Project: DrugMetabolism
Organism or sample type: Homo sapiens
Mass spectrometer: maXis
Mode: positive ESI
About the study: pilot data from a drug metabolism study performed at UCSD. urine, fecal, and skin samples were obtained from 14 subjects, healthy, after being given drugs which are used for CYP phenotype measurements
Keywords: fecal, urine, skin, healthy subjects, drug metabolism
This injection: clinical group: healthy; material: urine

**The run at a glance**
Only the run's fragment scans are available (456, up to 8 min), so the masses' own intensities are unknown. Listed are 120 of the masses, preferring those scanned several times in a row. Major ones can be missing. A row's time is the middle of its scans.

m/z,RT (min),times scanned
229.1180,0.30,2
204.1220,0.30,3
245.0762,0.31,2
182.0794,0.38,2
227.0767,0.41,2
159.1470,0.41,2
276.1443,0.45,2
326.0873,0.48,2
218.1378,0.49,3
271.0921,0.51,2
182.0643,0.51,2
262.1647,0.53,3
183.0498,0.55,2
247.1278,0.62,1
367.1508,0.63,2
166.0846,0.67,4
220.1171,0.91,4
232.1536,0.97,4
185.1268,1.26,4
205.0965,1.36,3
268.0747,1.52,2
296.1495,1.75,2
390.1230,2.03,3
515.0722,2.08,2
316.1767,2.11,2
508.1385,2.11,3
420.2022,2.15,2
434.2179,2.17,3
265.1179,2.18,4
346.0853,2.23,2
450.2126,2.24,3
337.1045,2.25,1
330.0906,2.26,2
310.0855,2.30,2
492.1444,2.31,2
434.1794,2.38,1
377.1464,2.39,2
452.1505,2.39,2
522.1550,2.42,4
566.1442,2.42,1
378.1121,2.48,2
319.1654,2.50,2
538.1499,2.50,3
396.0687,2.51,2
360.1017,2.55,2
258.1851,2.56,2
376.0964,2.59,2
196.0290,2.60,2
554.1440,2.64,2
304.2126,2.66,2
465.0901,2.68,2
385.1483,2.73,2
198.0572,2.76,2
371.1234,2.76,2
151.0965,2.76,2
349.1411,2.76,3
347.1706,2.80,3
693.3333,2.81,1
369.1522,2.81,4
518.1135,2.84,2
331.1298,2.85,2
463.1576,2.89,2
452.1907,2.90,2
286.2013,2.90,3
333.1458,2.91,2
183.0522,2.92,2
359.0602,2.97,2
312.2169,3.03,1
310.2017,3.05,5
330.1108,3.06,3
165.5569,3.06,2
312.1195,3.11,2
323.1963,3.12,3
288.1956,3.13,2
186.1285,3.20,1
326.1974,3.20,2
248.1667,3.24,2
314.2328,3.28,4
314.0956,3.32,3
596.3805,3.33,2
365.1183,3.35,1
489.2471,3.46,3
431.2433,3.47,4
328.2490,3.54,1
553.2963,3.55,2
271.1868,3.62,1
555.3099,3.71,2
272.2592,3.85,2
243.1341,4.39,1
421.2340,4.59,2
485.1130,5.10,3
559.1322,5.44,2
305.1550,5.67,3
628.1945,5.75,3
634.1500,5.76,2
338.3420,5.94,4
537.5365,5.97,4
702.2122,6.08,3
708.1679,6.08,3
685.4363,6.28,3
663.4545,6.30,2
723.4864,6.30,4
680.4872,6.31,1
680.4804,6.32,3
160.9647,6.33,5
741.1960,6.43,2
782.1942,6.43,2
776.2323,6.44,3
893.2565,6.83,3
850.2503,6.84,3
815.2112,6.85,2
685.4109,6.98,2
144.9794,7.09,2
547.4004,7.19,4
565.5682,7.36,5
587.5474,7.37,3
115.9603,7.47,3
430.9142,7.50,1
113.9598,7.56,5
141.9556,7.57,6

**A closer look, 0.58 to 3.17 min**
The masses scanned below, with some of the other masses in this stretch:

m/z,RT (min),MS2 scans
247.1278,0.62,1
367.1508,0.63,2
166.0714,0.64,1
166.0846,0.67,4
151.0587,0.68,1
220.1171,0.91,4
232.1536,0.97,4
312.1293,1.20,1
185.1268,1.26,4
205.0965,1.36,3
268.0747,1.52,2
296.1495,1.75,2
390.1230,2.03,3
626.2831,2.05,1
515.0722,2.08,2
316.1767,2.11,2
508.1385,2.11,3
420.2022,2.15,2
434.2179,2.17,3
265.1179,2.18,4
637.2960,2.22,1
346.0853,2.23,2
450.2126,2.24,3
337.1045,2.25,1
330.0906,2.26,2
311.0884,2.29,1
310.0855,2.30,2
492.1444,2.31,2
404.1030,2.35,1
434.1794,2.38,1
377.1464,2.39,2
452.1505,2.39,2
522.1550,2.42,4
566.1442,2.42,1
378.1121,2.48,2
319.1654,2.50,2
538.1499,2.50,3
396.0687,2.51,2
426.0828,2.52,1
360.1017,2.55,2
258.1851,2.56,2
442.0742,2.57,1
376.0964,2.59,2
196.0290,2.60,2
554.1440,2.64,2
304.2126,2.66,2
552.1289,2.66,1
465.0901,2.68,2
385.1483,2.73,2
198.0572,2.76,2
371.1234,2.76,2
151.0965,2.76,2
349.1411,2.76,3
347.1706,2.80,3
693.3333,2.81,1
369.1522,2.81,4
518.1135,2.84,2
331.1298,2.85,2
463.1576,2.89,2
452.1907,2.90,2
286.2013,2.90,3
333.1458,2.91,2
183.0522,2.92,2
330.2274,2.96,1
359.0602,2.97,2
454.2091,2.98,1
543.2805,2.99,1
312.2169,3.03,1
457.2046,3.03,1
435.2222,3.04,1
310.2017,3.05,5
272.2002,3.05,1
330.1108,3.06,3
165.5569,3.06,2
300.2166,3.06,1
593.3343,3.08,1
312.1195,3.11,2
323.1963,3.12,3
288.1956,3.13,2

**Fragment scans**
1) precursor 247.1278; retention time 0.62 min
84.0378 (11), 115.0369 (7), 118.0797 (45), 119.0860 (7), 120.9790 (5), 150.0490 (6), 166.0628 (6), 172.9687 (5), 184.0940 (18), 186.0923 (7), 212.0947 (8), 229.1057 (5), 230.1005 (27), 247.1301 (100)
The ion is C10H19N2O5+. A better scan would help confirm this.

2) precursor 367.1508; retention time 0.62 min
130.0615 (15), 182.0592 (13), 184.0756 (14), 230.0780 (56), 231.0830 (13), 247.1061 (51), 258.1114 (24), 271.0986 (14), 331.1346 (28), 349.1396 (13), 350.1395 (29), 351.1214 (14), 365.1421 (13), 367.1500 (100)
Tentatively Tryptophan 2-C-mannoside, NC(Cc1c(C2OC(CO)C(O)C(O)C2O)[nH]c2ccccc12)C(=O)O (C17H22N2O7, [M+H]+).
Annotated peaks:
182.0592: C12H8NO+
184.0756: C12H10NO+
247.1061: C13H15N2O3+
258.1114: C15H16NO3+
349.1396: C17H21N2O6+ (loss of H2O)
367.1500: C17H23N2O7+ precursor
Ranked candidates for C17H22N2O7 [M+H]+:
Tryptophan 2-C-mannoside, NC(Cc1c(C2OC(CO)C(O)C(O)C2O)[nH]c2ccccc12)C(=O)O: 0.66
none of these: 0.34

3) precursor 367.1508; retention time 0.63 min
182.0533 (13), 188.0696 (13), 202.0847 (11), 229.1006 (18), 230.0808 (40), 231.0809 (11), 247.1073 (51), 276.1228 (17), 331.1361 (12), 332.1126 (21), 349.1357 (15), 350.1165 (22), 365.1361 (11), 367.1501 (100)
[M+H]+ of C17H22N2O7; a weak lead is Tryptophan 2-C-mannoside, NC(Cc1c(C2OC(CO)C(O)C(O)C2O)[nH]c2ccccc12)C(=O)O or something close to it.
Annotated peaks:
188.0696: C11H10NO2+
202.0847: C12H12NO2+
229.1006: C6H17N2O7+
230.0808: C13H12NO3+
247.1073: C13H15N2O3+
276.1228: C15H18NO4+ (loss of C2H5NO3)
332.1126: C17H18NO6+ (loss of H2O + NH3)
349.1357: C17H21N2O6+ (loss of H2O)
367.1501: C17H23N2O7+ precursor
Ranked candidates for C17H22N2O7 [M+H]+:
Tryptophan 2-C-mannoside, NC(Cc1c(C2OC(CO)C(O)C(O)C2O)[nH]c2ccccc12)C(=O)O: 0.39
O=C(O)C1Cc2c([nH]c3ccccc23)C(C(O)C(O)C(O)C(O)CO)N1: 0.09
none of these: 0.52

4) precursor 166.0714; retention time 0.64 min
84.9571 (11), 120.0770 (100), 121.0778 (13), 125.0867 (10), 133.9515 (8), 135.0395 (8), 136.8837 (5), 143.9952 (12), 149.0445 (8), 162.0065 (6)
Formula candidates: C5H12NO5+, score 0.21.

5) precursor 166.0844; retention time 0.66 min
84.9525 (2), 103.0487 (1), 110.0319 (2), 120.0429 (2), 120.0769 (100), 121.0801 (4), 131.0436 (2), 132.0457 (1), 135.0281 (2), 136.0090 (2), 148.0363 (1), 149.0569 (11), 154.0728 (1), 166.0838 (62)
Formula candidates: C7H13NNaO2+, score 0.11. Neutral losses: NH3 to 149.0569.

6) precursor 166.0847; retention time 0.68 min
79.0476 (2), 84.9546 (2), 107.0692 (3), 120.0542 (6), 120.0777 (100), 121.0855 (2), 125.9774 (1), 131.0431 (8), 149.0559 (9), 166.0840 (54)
Formula candidates: C7H13NNaO2+, score 0.10. Neutral losses: CH2O2 to 120.0777.

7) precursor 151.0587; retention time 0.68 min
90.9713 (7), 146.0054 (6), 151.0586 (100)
Ion formula probably C5H11O5+. May be an in-source fragment.

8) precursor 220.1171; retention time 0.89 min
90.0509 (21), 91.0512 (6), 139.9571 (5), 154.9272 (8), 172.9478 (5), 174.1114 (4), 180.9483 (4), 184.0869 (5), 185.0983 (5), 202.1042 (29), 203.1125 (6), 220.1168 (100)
C9H18NO5+; most likely C9H17NO5 as [M+H]+. No structure assigned.

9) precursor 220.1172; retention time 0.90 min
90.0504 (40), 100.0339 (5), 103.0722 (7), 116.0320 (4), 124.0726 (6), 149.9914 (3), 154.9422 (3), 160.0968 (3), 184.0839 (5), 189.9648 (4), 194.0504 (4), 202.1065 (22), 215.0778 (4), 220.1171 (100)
C9H18NO5+; most likely C9H17NO5 as [M+H]+. No structure assigned.

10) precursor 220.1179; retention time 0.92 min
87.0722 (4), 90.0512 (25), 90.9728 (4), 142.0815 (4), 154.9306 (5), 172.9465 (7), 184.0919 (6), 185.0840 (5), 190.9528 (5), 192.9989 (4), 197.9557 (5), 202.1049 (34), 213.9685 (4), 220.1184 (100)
[M+H]+ of C9H17NO5; a weak lead is pantothenic acid, CC(C)(CO)C(O)C(=O)NCCC(=O)O or something close to it.

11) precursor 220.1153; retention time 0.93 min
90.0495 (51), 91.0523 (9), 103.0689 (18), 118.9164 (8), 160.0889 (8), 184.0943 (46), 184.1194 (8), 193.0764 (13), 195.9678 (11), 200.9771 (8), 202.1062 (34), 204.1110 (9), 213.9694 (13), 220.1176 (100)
The ion is C9H18NO5+. A better scan would help confirm this.

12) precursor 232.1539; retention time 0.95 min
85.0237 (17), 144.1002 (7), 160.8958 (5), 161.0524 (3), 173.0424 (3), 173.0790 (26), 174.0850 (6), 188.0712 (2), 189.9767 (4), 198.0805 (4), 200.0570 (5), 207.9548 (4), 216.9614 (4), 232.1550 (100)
The ion is C11H22NO4+.

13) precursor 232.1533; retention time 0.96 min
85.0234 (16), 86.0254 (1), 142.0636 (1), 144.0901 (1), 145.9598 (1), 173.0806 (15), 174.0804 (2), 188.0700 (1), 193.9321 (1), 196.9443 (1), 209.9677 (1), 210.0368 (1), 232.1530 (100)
The ion is C11H22NO4+.

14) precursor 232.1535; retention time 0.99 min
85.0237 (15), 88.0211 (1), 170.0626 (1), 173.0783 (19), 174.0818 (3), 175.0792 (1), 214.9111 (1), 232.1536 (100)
The ion is C11H22NO4+. Class: Fatty Acyls. A better scan would help confirm this.
Annotated peaks:
173.0783: C8H13O4+ (loss of C3H9N)
232.1536: C11H22NO4+ precursor

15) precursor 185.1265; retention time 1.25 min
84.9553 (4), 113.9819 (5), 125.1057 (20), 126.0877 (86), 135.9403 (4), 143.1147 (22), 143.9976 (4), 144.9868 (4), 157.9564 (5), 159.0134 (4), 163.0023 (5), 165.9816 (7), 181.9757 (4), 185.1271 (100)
The ion is C9H17N2O2+. A better scan would help confirm this.

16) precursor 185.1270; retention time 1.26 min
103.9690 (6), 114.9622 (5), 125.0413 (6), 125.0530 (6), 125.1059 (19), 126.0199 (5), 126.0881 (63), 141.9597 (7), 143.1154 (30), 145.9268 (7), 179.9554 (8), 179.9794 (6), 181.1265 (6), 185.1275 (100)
The ion is C9H17N2O2+. A better scan would help confirm this.

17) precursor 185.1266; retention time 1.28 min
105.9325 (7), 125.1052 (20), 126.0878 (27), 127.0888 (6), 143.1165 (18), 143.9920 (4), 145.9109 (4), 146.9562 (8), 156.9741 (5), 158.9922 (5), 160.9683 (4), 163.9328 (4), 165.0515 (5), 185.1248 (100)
Neutral losses: C2H2O to 143.1165, C2H4O2 to 125.1052.

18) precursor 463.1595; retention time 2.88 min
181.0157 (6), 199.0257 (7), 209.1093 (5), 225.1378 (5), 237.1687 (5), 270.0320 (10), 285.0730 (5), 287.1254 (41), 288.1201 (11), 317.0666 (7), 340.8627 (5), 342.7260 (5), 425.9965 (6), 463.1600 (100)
Ion formula probably C21H28NaO10+. A better scan would help confirm this.

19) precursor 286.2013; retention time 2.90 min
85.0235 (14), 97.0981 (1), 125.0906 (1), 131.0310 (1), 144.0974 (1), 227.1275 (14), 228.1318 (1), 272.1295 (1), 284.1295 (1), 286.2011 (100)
The ion is C15H28NO4+.

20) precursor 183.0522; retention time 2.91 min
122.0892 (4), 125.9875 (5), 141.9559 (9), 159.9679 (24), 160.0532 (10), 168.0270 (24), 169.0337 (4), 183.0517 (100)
Reads as inorganic or metal-containing ion. A better scan would help confirm this.

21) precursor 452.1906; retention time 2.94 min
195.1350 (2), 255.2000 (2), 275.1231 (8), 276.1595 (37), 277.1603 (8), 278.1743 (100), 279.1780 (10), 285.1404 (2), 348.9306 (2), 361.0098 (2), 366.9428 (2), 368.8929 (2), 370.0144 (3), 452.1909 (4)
Ion formula probably C22H30NO9+.
Annotated peaks:
276.1595: C16H22NO3+
278.1743: C16H24NO3+
452.1909: C22H30NO9+ precursor

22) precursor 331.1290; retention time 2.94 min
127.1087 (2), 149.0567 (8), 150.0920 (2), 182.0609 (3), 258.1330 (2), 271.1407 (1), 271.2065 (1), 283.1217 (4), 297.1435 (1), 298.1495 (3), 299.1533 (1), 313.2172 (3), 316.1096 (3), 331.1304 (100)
[M+H]+ of C17H19N3O2S; a weak lead is Ufiprazole, COc1ccc2nc(SCc3ncc(C)c(OC)c3C)[nH]c2c1 or something close to it. What was isolated is the M+1 isotope of that ion.

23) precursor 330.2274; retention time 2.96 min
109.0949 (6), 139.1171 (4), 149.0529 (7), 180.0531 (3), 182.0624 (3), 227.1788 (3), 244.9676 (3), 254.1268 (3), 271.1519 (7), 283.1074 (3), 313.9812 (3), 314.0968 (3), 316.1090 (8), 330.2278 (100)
The ion is C17H32NO5+. A better scan would help confirm this.

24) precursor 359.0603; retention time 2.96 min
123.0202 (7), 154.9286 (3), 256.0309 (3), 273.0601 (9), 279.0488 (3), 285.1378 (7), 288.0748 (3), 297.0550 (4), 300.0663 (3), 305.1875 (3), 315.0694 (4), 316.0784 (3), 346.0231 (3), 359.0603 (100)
Neutral losses: CO2 to 315.0694, C3H2O3 to 273.0601.

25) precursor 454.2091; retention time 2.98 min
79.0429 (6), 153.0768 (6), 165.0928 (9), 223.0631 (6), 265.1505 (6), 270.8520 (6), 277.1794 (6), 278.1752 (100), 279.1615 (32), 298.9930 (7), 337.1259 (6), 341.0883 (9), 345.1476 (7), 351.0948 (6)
C22H32NO9+; most likely C22H31NO9 as [M+H]+. No structure assigned. A better scan would help confirm this.
Annotated peaks:
153.0768: C5H13O5+
277.1794: C17H25O3+
278.1752: C16H24NO3+
337.1259: C17H21O7+
341.0883: C15H17O9+
Ranked candidates for C22H31NO9 [M+H]+:
O=C(O)C1OC(Oc2cc(CCCCC(=O)N3CCCCC3)ccc2O)C(O)C(O)C1O (in silico): 0.07
O=C(O)C1OC(Oc2ccc(CCCCC(=O)N3CCCCC3)cc2O)C(O)C(O)C1O (in silico): 0.07
none of these: 0.86

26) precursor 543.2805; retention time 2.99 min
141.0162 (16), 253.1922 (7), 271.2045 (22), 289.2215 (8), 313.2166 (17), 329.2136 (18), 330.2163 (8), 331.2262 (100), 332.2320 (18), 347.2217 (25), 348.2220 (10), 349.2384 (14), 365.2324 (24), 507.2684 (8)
C27H43O11+; most likely C27H42O11 as [M+H]+. No structure assigned. Class: Steroids and steroid derivatives.
Annotated peaks:
141.0162: C6H5O4+
253.1922: C19H25+
271.2045: C19H27O+
313.2166: C21H29O2+
331.2262: C21H31O3+
347.2217: C21H31O4+
349.2384: C21H33O4+
365.2324: C21H33O5+
Ranked candidates for C27H42O11 [M+H]+:
CC12CCC(OC3OC(C(=O)O)C(O)C(O)C3O)CC1CCC1C2C(=O)CC2(C)C1CCC2(O)C(O)CO: 0.15
Cortolone-3-glucuronide, CC12CC(OC3OC(C(=O)O)C(O)C(O)C3O)CCC1CCC1C2C(=O)CC2(C)C1CCC2(O)C(O)CO: 0.10
CC12CCC(O)CC1CCC1C2C(O)CC2(C)C1CCC2(O)C(=O)COC1OC(C(=O)O)C(O)C(O)C1O: 0.04
none of these: 0.71

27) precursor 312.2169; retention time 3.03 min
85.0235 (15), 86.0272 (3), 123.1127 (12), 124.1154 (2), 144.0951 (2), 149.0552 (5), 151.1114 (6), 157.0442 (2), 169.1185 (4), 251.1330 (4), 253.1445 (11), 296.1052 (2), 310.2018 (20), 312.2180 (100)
Ion formula probably C17H30NO4+.

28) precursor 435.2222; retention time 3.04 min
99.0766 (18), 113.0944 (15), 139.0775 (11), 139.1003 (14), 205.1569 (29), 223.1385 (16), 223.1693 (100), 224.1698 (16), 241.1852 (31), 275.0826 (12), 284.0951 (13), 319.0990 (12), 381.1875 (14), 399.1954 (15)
The ion is C20H35O10+. A better scan would help confirm this.
Annotated peaks:
113.0944: C7H13O+
205.1569: C14H21O+
223.1693: C14H23O2+
319.0990: C13H19O9+
381.1875: C20H29O7+ (loss of 3 H2O)
399.1954: C20H31O8+ (loss of 2 H2O)

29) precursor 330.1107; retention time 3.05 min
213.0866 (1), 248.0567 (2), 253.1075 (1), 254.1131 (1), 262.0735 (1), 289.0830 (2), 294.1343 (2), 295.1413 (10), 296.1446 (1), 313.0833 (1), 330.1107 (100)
Ion formula probably C16H17ClN5O+.
Annotated peaks:
248.0567: C12H11ClN3O+ (loss of C4H6N2)
253.1075: C14H13N4O+ (loss of C2H4ClN)
262.0735: C13H13ClN3O+ (loss of C3H4N2)
289.0830: C14H14ClN4O+ (loss of C2H3N)
294.1343: C16H16N5O+ (loss of HCl)
313.0833: C16H14ClN4O+ (loss of NH3)
330.1107: C16H17ClN5O+ precursor

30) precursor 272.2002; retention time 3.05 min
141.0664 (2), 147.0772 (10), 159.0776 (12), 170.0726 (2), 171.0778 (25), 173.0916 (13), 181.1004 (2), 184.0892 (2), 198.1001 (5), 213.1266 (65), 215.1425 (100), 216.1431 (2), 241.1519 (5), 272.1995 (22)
The ion is C18H26NO+. A better scan would help confirm this.
Annotated peaks:
171.0778: C12H11O+
213.1266: C15H17O+ (loss of C3H9N)
215.1425: C15H19O+ (loss of C3H7N)
272.1995: C18H26NO+ precursor

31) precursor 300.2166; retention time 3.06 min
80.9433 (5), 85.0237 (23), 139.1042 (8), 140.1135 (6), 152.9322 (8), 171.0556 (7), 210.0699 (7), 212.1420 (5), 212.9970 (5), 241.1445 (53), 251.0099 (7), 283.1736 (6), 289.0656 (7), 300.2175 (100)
Ion formula probably C16H30NO4+. A better scan would help confirm this.

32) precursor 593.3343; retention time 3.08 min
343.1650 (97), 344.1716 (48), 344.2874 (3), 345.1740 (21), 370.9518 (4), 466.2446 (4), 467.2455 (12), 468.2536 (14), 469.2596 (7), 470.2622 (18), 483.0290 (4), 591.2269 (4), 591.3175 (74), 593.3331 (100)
C33H45N4O6+; most likely C33H44N4O6 as [M+H]+. No structure assigned. Class: Tetrapyrroles and derivatives.
Annotated peaks:
466.2446: C30H32N3O2+
468.2536: C31H34NO3+
593.3331: C33H45N4O6+ precursor
Ranked candidates for C33H44N4O6 [M+H]+:
CCC1=C(C)C(=O)NC1CC1=NC(=Cc2[nH]c(CC3NC(=O)C(CC)C3C)c(C)c2CCC(=O)O)C(CCC(=O)O)=C1C (in silico): 0.12
CCC=C(C)C(Cc1[nH]c(C=C2N=C(CC3NC(=O)C(C)=C3CC)C(C)=C2CCC(=O)O)c(CCC(=O)O)c1C)NC=O: 0.04
none of these: 0.84

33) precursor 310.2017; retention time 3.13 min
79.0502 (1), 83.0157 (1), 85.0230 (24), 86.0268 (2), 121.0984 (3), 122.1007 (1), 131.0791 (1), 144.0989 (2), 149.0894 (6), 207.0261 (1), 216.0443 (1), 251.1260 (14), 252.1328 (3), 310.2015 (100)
The ion is C17H28NO4+.

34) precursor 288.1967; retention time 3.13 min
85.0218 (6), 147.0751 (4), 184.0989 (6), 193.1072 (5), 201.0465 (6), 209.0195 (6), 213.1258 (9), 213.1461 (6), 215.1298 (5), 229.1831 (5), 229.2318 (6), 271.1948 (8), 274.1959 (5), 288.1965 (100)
Ion formula probably C18H26NO2+. A better scan would help confirm this.

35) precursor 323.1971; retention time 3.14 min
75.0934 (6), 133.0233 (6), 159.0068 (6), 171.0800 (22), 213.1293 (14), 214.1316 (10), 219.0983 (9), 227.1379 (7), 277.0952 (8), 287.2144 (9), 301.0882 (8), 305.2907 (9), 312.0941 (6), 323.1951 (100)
Ion formula probably C17H27N2O4+. Another ion of the same compound would help confirm this.

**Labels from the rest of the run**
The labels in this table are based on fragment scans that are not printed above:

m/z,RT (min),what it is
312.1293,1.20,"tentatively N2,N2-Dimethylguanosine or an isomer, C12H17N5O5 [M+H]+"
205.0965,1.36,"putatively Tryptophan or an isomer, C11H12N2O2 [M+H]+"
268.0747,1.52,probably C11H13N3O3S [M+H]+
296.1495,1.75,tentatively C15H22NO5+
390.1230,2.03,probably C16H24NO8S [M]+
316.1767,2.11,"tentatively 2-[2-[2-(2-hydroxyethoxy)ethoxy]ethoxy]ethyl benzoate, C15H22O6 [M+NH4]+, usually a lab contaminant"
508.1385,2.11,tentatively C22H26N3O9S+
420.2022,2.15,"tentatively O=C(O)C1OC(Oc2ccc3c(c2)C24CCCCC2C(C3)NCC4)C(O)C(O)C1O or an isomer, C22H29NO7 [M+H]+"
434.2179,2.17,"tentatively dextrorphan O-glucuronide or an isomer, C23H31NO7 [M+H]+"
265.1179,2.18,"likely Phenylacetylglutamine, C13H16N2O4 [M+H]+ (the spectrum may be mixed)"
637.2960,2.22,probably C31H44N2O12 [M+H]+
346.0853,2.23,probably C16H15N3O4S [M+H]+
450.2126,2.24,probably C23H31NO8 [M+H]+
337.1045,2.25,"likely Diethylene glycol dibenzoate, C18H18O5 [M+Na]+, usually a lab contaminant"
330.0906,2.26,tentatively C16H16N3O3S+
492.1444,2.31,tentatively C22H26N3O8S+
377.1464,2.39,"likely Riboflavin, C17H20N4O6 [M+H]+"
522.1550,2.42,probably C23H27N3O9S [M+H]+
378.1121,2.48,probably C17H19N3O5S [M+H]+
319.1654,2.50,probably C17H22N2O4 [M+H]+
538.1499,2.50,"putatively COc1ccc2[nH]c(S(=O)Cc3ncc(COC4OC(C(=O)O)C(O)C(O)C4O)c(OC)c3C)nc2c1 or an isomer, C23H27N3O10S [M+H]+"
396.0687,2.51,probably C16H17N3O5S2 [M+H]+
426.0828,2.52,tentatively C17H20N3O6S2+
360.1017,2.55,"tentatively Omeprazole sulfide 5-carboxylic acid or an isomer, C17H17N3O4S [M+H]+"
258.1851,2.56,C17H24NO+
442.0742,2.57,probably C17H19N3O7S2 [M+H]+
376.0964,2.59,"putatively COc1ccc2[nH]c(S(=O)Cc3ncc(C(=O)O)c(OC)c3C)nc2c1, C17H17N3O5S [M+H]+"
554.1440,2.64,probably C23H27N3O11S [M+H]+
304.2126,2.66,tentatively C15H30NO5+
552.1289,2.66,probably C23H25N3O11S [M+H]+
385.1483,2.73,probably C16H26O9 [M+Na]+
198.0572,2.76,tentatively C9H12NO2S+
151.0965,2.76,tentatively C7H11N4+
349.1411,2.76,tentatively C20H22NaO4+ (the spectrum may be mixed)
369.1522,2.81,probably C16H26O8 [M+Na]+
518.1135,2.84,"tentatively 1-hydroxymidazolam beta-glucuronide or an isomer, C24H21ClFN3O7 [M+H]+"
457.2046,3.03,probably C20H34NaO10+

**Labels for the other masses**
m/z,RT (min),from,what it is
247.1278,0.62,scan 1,probably C10H19N2O5+
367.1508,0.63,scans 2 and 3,"tentatively Tryptophan 2-C-mannoside, C17H22N2O7 [M+H]+"
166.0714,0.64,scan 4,unknown
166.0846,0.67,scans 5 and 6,unknown
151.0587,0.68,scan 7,tentatively C5H11O5+
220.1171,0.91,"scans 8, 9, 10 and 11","tentatively pantothenic acid or an isomer, C9H17NO5 [M+H]+"
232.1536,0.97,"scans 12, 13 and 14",probably C11H22NO4+
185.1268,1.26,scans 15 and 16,probably C9H17N2O2+
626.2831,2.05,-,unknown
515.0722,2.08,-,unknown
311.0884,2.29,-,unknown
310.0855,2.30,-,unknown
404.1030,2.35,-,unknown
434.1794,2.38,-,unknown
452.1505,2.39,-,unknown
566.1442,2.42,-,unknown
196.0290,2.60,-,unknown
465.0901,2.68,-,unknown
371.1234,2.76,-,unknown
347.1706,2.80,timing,probably [M+H]+ of the molecule that gives 369.1522 (C16H26O8)
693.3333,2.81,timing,probably [2M+H]+ of the molecule that gives 369.1522 (C16H26O8)
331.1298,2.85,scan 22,perhaps an isotope peak of C17H20N3O2S+
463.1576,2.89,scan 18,tentatively C21H28NaO10+
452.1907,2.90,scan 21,tentatively C22H30NO9+
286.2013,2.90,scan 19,probably C15H28NO4+
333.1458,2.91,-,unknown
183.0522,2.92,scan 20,probably an inorganic or metal-containing ion
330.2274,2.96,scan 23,probably C17H32NO5+
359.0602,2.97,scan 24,unknown
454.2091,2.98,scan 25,probably C22H31NO9 [M+H]+
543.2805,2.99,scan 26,probably C27H42O11 [M+H]+
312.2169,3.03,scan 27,tentatively C17H30NO4+
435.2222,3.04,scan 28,probably C20H35O10+
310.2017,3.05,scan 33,probably C17H28NO4+
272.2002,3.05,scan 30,probably C18H26NO+
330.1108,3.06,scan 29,tentatively C16H17ClN5O+
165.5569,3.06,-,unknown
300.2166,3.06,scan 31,tentatively C16H30NO4+
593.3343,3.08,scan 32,probably C33H44N4O6 [M+H]+
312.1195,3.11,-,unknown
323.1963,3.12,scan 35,tentatively C17H27N2O4+
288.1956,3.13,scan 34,tentatively C18H26NO2+

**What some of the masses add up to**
- At 2.81 min, 3 masses probably come from one molecule, C16H26O8: 369.1522 [M+Na]+, 347.1706 [M+H]+ and 693.3333 [2M+H]+.